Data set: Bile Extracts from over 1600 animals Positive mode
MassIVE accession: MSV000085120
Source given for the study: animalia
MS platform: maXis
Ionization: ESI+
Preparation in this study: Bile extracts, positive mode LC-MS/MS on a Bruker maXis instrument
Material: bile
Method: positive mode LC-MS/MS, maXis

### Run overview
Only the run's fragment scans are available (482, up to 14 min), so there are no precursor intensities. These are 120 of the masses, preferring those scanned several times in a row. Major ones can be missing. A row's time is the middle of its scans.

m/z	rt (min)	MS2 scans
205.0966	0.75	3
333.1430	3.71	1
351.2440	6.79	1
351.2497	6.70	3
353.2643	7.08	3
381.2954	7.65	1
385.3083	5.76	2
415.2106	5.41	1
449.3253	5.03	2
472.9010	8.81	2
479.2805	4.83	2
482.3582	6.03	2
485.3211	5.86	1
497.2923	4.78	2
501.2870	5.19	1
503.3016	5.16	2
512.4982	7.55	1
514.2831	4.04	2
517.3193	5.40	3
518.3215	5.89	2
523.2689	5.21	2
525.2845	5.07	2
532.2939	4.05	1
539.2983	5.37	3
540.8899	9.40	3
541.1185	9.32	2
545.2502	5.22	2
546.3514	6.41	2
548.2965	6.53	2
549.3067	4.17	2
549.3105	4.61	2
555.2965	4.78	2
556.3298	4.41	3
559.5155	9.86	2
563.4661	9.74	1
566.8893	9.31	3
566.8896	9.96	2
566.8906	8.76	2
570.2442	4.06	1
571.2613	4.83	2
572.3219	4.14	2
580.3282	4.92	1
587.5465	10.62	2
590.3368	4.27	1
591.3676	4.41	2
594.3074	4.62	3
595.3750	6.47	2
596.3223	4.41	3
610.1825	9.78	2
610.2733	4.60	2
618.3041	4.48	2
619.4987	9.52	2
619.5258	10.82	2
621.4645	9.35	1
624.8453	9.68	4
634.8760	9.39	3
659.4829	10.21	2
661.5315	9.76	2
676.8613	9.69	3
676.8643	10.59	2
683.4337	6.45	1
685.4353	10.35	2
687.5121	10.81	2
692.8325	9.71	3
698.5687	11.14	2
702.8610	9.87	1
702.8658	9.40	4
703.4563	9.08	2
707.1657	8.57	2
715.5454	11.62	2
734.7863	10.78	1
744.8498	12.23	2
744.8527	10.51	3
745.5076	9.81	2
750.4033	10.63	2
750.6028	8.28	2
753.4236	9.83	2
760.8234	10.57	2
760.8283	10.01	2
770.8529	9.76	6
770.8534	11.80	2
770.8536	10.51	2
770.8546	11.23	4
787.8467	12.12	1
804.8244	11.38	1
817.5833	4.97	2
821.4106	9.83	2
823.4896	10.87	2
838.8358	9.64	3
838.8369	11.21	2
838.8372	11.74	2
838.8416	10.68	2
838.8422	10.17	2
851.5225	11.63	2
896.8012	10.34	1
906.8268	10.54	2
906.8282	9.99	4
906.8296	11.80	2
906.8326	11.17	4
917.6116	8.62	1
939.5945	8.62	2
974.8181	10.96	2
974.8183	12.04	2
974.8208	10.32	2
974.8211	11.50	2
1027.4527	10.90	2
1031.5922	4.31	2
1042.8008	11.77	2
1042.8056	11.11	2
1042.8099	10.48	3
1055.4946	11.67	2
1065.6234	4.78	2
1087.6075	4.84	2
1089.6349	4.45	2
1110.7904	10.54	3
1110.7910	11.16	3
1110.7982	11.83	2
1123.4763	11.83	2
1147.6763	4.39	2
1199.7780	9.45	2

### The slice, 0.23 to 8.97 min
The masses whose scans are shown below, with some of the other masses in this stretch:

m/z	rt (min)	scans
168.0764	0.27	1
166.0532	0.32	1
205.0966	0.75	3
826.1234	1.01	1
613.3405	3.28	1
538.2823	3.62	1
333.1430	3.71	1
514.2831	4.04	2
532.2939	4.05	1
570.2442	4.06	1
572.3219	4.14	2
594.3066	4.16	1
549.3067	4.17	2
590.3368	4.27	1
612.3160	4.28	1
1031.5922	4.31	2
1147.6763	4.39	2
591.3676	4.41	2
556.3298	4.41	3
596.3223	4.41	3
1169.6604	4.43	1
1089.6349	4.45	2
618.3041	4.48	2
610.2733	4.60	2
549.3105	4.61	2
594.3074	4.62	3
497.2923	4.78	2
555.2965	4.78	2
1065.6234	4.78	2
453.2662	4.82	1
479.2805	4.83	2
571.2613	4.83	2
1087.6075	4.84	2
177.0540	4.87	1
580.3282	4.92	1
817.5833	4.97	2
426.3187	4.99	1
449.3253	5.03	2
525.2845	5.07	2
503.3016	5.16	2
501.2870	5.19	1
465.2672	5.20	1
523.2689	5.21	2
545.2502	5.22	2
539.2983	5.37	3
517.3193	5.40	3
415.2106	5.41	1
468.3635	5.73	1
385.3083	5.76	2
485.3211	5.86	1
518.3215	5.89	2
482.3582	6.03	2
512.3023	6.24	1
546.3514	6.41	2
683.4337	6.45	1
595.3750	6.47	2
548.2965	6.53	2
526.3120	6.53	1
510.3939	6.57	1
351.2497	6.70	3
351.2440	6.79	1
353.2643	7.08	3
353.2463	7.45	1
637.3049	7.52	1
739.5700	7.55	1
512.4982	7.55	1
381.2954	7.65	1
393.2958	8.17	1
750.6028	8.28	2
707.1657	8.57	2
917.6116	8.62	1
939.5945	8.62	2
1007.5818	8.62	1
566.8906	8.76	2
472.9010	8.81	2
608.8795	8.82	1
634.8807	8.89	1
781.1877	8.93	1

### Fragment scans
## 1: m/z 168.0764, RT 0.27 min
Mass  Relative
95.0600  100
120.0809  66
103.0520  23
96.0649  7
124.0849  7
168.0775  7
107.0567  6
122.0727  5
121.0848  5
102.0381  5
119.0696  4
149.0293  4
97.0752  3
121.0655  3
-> [M+H]+ of C7H9N3O2, probably Spinacine, O=C(O)C1Cc2[nH]cnc2CN1.
Fragment ions: 168.0775: precursor; 95.0600: C5H7N2+ (C2H3NO2 lost)
Ranked candidates for C7H9N3O2 [M+H]+: Spinacine, O=C(O)C1Cc2[nH]cnc2CN1: 89%; none of these: 11%

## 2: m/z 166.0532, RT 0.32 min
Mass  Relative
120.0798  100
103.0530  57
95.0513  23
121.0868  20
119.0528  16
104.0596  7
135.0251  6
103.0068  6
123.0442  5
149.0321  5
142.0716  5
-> Best ion formula, uncertain: C5H12NO3S+. Another ion of the same compound would help confirm this. Some main peaks are unassigned, so the spectrum may be mixed.

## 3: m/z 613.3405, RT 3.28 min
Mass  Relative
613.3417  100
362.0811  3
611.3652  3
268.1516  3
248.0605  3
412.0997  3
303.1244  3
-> Composition C26H54NaO14+; not identified further. Another ion of the same compound would help confirm this.

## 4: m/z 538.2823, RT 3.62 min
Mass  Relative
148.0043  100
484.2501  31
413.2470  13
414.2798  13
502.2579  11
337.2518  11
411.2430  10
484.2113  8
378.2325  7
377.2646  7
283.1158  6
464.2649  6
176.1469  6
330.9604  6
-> Likely formula C26H45NO7S ([M+Na]+, ion C26H45NNaO7S+). Class: Steroids and steroid derivatives.
Fragment ions: 378.2325: C18H36NO5S+; 176.1469: C9H22NS+; 148.0043: C2H7NNaO3S+
Ranked candidates for C26H45NO7S [M+Na]+: taurohyocholic acid, CC(CCC(=O)NCCS(=O)(=O)O)C1CCC2C3C(O)C(O)C4CC(O)CCC4(C)C3CCC12C: 6%; CC(CCC(=O)NCCS(=O)(=O)O)C1CCC2C3C(O)CC4CC(O)CCC4(C)C3C(O)CC12C: 5%; CC(CCC(=O)NCCS(=O)(=O)O)C1CCC2C3C(O)CC4CC(O)CCC4(C)C3(O)CCC12C: 5%; CC(CCC(=O)NCCS(=O)(=O)O)C1CCC2C3CC(O)C4CC(O)CCC4(C)C3CC(O)C12C: 5%; Taurocholic acid, CC(CCC(=O)NCCS(=O)(=O)O)C1CCC2C3C(O)CC4CC(O)CCC4(C)C3CC(O)C12C: 4%; none of these: 75%

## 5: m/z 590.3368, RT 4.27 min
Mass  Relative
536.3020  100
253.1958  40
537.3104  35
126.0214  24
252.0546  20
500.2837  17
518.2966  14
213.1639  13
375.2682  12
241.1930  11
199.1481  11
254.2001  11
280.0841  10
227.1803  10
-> Level 3: related to the [M+H]+ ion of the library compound, CC(CCC(O)C(C)C(=O)NCCS(=O)(=O)O)C1CCC2C3C(O)CC4CC(O)CCC4(C)C3CC(O)C12C, with +O (+15.9949 Da). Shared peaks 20, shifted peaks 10. Formula C29H51NO9S, [M+H]+. The formula is firmer than the structure.
Fragment ions: 537.3104: C26H49O9S+ (C3H3N lost); 536.3020: C29H46NO6S+ (3 H2O lost); 518.2966: C29H44NO5S+; 280.0841: C10H18NO6S+; 252.0546: C8H14NO6S+; 241.1930: C18H25+; 227.1803: C17H23+; 213.1639: C16H21+; 199.1481: C15H19+; 126.0214: C2H8NO3S+

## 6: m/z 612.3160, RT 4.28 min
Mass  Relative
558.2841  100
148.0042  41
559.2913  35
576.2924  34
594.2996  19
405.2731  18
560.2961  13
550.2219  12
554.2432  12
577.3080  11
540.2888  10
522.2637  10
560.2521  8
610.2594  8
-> Appears at about the same time as scan 5, and the two masses fit one molecule, C29H51NO9S, as [M+H]+ there and [M+Na]+ here. The ion is then C29H51NNaO9S+.
Fragment ions: 554.2432: C25H41NNaO9S+ (C4H10 lost); 148.0042: C2H7NNaO3S+

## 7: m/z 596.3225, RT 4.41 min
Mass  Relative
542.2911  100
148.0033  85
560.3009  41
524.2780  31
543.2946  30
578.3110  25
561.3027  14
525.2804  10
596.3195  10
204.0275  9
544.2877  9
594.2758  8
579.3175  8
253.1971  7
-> C29H51NO8S, [M+Na]+, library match (level 2). SMILES CC(CCC(O)C(C)C(=O)NCCS(=O)(=O)O)C1CCC2C3C(O)CC4CC(O)CCC4(C)C3CC(O)C12C.
Fragment ions: 596.3195: precursor; 578.3110: C29H49NNaO7S+ (H2O lost); 544.2877: C25H47NNaO8S+ (C4H4 lost)

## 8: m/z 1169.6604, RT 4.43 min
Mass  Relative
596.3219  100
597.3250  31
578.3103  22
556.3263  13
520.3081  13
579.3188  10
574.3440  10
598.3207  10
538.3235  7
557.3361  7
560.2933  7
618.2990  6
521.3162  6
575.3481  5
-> Comes out with scan 7, and together they fit one molecule, C29H51NO8S, as [M+Na]+ there and [2M+Na]+ here. So this ion is probably C58H102N2NaO16S2+.

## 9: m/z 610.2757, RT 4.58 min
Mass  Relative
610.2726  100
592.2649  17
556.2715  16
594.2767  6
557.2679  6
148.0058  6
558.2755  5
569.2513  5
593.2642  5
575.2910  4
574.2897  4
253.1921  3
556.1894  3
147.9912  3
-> Losses from the precursor: H2O to 592.2649.

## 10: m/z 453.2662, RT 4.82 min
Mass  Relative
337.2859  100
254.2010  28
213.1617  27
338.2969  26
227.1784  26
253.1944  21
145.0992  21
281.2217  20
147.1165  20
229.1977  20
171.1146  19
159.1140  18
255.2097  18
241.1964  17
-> Likely formula C25H44O7S ([M+H-2H2O]+, ion C25H41O5S+).

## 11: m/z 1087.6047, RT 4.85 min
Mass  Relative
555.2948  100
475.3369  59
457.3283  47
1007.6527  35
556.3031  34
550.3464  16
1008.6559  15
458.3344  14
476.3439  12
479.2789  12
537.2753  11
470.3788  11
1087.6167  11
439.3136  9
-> Composition C54H96NaO16S2+; not identified further.

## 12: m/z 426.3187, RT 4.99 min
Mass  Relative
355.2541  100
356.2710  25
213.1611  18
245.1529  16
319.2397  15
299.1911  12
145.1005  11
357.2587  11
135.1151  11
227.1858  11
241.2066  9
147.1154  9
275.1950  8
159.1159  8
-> Best ion formula, uncertain: C24H44NO5+.

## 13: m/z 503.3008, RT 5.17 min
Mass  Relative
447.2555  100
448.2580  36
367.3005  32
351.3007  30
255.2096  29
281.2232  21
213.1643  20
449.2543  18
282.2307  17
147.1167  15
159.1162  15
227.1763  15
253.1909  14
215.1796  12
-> Composition C26H47O7S+; not identified further. A better scan would help confirm this.

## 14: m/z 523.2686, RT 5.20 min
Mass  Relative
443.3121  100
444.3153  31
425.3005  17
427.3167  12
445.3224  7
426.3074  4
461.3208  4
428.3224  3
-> Best ion formula, uncertain: C26H44NaO7S+.
Fragment ions: 443.3121: C26H44NaO4+ (SO3 lost); 427.3167: C26H44NaO3+ (O4S lost); 425.3005: C26H42NaO3+ (H2O4S lost)
Ranked candidates for C26H44O7S [M+Na]+: C=CC(CCC(C)C1CCC2C3C(O)CC4CC(O)CCC4(C)C3CC(O)C12C)OS(=O)(=O)O (in silico): 14%; none of these: 86%

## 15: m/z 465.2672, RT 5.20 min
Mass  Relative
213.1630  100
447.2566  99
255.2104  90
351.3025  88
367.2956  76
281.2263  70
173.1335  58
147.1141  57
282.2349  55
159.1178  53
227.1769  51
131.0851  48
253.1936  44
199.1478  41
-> Best ion formula, uncertain: C26H41O5S+. Possibly formed in the source.
Fragment ions: 447.2566: C26H39O4S+ (H2O lost); 367.2956: C26H39O+ (H2O4S lost); 281.2263: C21H29+; 255.2104: C19H27+; 253.1936: C19H25+; 213.1630: C16H21+; 199.1478: C15H19+; 173.1335: C13H17+; 159.1178: C12H15+; 131.0851: C10H11+

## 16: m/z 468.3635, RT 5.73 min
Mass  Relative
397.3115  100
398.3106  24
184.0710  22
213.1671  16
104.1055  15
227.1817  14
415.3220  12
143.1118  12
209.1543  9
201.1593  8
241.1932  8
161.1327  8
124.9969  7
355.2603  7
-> Best ion formula, uncertain: C27H50NO5+. A better scan would help confirm this.
Fragment ions: 415.3220: C27H43O3+ (2 H2O + NH3 lost); 397.3115: C27H41O2+; 355.2603: C24H35O2+; 241.1932: C18H25+; 209.1543: C13H21O2+; 161.1327: C12H17+

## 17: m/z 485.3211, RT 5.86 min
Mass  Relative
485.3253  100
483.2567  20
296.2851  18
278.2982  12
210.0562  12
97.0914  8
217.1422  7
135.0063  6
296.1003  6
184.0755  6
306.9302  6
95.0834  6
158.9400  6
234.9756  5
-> Best ion formula, uncertain: C28H46NaO5+. A better scan would help confirm this.

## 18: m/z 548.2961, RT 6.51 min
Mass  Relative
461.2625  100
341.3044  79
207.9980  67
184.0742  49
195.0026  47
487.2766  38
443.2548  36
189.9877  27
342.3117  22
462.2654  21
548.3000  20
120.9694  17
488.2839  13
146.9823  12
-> Tentatively the lipid LPS 18:0 (C24H48NO9P, [M+Na]+).
Fragment ions: 548.3000: precursor; 487.2766: C23H45NaO7P+ (CH3NO2 lost); 342.3117: C22H41NNa+; 341.3044: C21H41O3+; 207.9980: C3H8NNaO6P+; 195.0026: C3H9NaO6P+; 189.9877: C3H6NNaO5P+; 146.9823: C2H5NaO4P+; 120.9694: C2H2O4P+

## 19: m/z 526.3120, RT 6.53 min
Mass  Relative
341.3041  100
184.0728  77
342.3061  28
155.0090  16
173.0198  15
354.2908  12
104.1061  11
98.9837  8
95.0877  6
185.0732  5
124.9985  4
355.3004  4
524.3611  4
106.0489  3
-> Elutes with scan 18, and the two masses fit one molecule, C24H48NO9P, as [M+Na]+ there and [M+H]+ here. Tentatively the lipid LPS 18:0 (C24H48NO9P, [M+H]+).
Fragment ions: 341.3041: C21H41O3+; 184.0728: C5H15NO4P+; 173.0198: C3H10O6P+; 155.0090: C3H8O5P+; 124.9985: C2H6O4P+; 104.1061: C5H14NO+; 98.9837: H4O4P+

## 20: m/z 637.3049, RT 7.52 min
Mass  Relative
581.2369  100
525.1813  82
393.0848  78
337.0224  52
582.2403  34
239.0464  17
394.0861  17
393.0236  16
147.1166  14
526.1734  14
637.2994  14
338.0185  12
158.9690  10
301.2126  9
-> Best ion formula, uncertain: C33H51O8P2+.
Fragment ions: 637.2994: precursor; 581.2369: C29H43O8P2+ (C4H8 lost); 525.1813: C25H35O8P2+; 393.0848: C15H23O8P2+; 239.0464: C11H12O4P+; 147.1166: C11H15+
Ranked candidates for C33H50O8P2 [M+H]+: CC(C)(C)c1ccc(OP2(=O)OCC3(CO2)COP(=O)(Oc2ccc(C(C)(C)C)cc2C(C)(C)C)OC3)c(C(C)(C)C)c1: 47%; none of these: 53%

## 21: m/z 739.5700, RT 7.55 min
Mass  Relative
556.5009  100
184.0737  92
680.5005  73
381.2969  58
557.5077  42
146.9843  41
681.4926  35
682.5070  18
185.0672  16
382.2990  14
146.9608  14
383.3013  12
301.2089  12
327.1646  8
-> Best ion formula, uncertain: C40H81N2NaO6P+.
Fragment ions: 681.4926: C36H71N2NaO6P+ (C4H10 lost); 680.5005: C37H72NNaO6P+ (C3H9N lost); 146.9843: C4H4O4P+

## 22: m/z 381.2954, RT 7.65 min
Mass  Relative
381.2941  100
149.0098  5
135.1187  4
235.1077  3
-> Best ion formula, uncertain: C21H42NaO4+. Another ion of the same compound would help confirm this.

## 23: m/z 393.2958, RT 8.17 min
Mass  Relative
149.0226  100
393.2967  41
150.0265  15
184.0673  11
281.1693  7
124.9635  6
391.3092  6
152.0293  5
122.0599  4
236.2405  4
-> Best ion formula, uncertain: C22H42NaO4+. A better scan would help confirm this.

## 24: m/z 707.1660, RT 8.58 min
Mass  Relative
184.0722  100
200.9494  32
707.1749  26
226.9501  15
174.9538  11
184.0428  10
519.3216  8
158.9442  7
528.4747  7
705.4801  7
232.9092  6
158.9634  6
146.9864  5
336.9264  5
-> Reads as siloxane background ion. A better scan would help confirm this.

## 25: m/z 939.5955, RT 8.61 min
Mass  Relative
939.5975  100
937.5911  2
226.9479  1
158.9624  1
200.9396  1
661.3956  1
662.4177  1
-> Best ion formula, uncertain: C51H88O13P+. A better scan would help confirm this.

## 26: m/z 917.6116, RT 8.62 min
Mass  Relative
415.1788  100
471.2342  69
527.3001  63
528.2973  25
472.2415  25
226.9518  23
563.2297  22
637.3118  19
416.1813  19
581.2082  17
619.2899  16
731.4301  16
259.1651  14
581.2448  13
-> Best ion formula, uncertain: C56H85O10+. A better scan would help confirm this.

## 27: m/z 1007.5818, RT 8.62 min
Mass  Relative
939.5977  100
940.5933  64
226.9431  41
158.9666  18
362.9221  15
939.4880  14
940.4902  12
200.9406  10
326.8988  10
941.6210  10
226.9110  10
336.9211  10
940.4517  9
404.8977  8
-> Best ion formula, uncertain: C52H89NaO15P+. Another ion of the same compound would help confirm this.

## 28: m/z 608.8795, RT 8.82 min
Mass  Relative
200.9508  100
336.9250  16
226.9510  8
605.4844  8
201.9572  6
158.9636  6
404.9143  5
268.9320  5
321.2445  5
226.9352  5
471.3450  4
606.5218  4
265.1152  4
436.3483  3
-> Reads as inorganic or metal-containing ion.

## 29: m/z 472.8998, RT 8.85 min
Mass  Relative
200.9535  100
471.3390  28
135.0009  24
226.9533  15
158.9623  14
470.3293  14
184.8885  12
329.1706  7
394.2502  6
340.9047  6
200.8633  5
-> Reads as inorganic or metal-containing ion.

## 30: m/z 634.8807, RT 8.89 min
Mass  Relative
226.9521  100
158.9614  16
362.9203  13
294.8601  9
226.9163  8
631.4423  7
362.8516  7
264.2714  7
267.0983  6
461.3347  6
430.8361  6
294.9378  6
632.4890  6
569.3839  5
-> Reads as salt cluster ion. A better scan would help confirm this.

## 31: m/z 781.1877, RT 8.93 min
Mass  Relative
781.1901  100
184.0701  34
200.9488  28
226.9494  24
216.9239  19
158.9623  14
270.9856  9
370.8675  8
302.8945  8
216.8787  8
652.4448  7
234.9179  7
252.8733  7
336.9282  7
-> Reads as siloxane background ion. A better scan would help confirm this.

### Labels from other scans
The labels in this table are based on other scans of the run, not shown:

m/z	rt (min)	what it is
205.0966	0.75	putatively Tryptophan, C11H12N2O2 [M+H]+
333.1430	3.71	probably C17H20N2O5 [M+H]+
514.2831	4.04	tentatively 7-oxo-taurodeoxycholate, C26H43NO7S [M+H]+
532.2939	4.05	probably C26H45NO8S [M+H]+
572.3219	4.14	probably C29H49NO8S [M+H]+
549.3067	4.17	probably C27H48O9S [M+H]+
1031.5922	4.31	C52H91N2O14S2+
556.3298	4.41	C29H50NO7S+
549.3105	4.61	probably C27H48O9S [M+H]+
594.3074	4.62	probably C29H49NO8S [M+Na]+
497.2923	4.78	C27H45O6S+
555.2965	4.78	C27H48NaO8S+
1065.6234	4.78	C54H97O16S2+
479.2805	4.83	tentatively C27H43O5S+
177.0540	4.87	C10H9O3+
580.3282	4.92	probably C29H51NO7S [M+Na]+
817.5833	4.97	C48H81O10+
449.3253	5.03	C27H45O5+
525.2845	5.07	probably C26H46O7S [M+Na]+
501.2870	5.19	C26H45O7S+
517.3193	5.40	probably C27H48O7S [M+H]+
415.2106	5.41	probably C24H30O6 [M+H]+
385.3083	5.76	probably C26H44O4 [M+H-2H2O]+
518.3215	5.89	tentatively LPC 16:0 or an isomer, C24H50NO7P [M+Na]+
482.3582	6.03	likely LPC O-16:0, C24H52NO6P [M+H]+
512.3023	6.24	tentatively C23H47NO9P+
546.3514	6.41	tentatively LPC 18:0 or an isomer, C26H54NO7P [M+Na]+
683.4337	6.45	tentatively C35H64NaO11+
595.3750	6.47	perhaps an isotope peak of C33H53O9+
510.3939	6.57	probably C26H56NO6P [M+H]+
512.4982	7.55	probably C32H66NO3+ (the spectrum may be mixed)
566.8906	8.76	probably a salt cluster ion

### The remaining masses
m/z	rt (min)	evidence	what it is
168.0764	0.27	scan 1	likely Spinacine, C7H9N3O2 [M+H]+
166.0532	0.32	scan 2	tentatively C5H12NO3S+ (the spectrum may be mixed)
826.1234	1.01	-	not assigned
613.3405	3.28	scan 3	probably C26H54NaO14+
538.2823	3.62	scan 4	probably C26H45NO7S [M+Na]+
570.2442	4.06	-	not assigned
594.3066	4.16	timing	probably [M+Na]+ of the molecule that gives 572.3219 (C29H49NO8S)
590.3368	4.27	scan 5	probably C29H51NO9S [M+H]+
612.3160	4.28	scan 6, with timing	probably [M+Na]+ of the molecule that gives 590.3368 (C29H51NO9S)
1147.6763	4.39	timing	probably [2M+H]+ of the molecule that gives 596.3223 (C29H51NO8S)
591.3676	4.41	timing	probably [M+NH4]+ of the molecule that gives 596.3223 (C29H51NO8S)
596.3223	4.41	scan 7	putatively CC(CCC(O)C(C)C(=O)NCCS(=O)(=O)O)C1CCC2C3C(O)CC4CC(O)CCC4(C)C3CC(O)C12C, C29H51NO8S [M+Na]+
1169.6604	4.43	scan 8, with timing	probably [2M+Na]+ of the molecule that gives 596.3223 (C29H51NO8S)
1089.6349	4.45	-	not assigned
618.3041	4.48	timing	probably [M+2Na-H]+ of the molecule that gives 596.3223 (C29H51NO8S)
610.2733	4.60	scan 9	not assigned
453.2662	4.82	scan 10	probably C25H44O7S [M+H-2H2O]+
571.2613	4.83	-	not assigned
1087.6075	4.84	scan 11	probably C54H96NaO16S2+
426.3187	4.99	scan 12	tentatively C24H44NO5+
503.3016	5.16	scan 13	probably C26H47O7S+
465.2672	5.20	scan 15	tentatively C26H41O5S+
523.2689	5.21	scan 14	tentatively C26H44NaO7S+
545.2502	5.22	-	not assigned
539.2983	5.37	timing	probably [M+Na]+ of the molecule that gives 517.3193 (C27H48O7S)
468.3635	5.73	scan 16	tentatively C27H50NO5+
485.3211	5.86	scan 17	tentatively C28H46NaO5+
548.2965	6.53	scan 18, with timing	probably [M+Na]+ of the molecule that gives 526.3120 (tentatively LPS 18:0)
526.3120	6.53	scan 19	tentatively LPS 18:0, C24H48NO9P [M+H]+
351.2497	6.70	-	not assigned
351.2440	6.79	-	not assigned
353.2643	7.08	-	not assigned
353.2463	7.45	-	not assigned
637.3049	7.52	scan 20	tentatively C33H51O8P2+
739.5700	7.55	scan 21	tentatively C40H81N2NaO6P+
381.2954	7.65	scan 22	tentatively C21H42NaO4+
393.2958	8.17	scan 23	tentatively C22H42NaO4+
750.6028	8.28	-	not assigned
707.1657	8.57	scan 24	probably a siloxane background ion
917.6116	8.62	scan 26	tentatively C56H85O10+
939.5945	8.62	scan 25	tentatively C51H88O13P+
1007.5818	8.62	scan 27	tentatively C52H89NaO15P+
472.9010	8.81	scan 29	probably an inorganic or metal-containing ion
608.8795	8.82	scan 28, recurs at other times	probably an inorganic or metal-containing ion (perhaps background, or a peak's tail)
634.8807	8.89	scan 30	probably a salt cluster ion
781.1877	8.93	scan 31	probably a siloxane background ion

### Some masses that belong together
- At 4.14 min, 2 masses probably come from one molecule, C29H49NO8S: 572.3219 [M+H]+ and 594.3066 [M+Na]+.
- At 4.27 min, 2 masses probably come from one molecule, C29H51NO9S: 590.3368 [M+H]+ and 612.3160 [M+Na]+.
- At 4.41 min, 5 masses probably come from one molecule, putatively CC(CCC(O)C(C)C(=O)NCCS(=O)(=O)O)C1CCC2C3C(O)CC4CC(O)CCC4(C)C3CC(O)C12C (C29H51NO8S): 596.3223 [M+Na]+, 591.3676 [M+NH4]+, 618.3041 [M+2Na-H]+, 1147.6763 [2M+H]+ and 1169.6604 [2M+Na]+.
- At 5.40 min, 2 masses probably come from one molecule, C27H48O7S: 517.3193 [M+H]+ and 539.2983 [M+Na]+.
- At 6.53 min, 2 masses probably come from one molecule, tentatively LPS 18:0 (C24H48NO9P): 526.3120 [M+H]+ and 548.2965 [M+Na]+.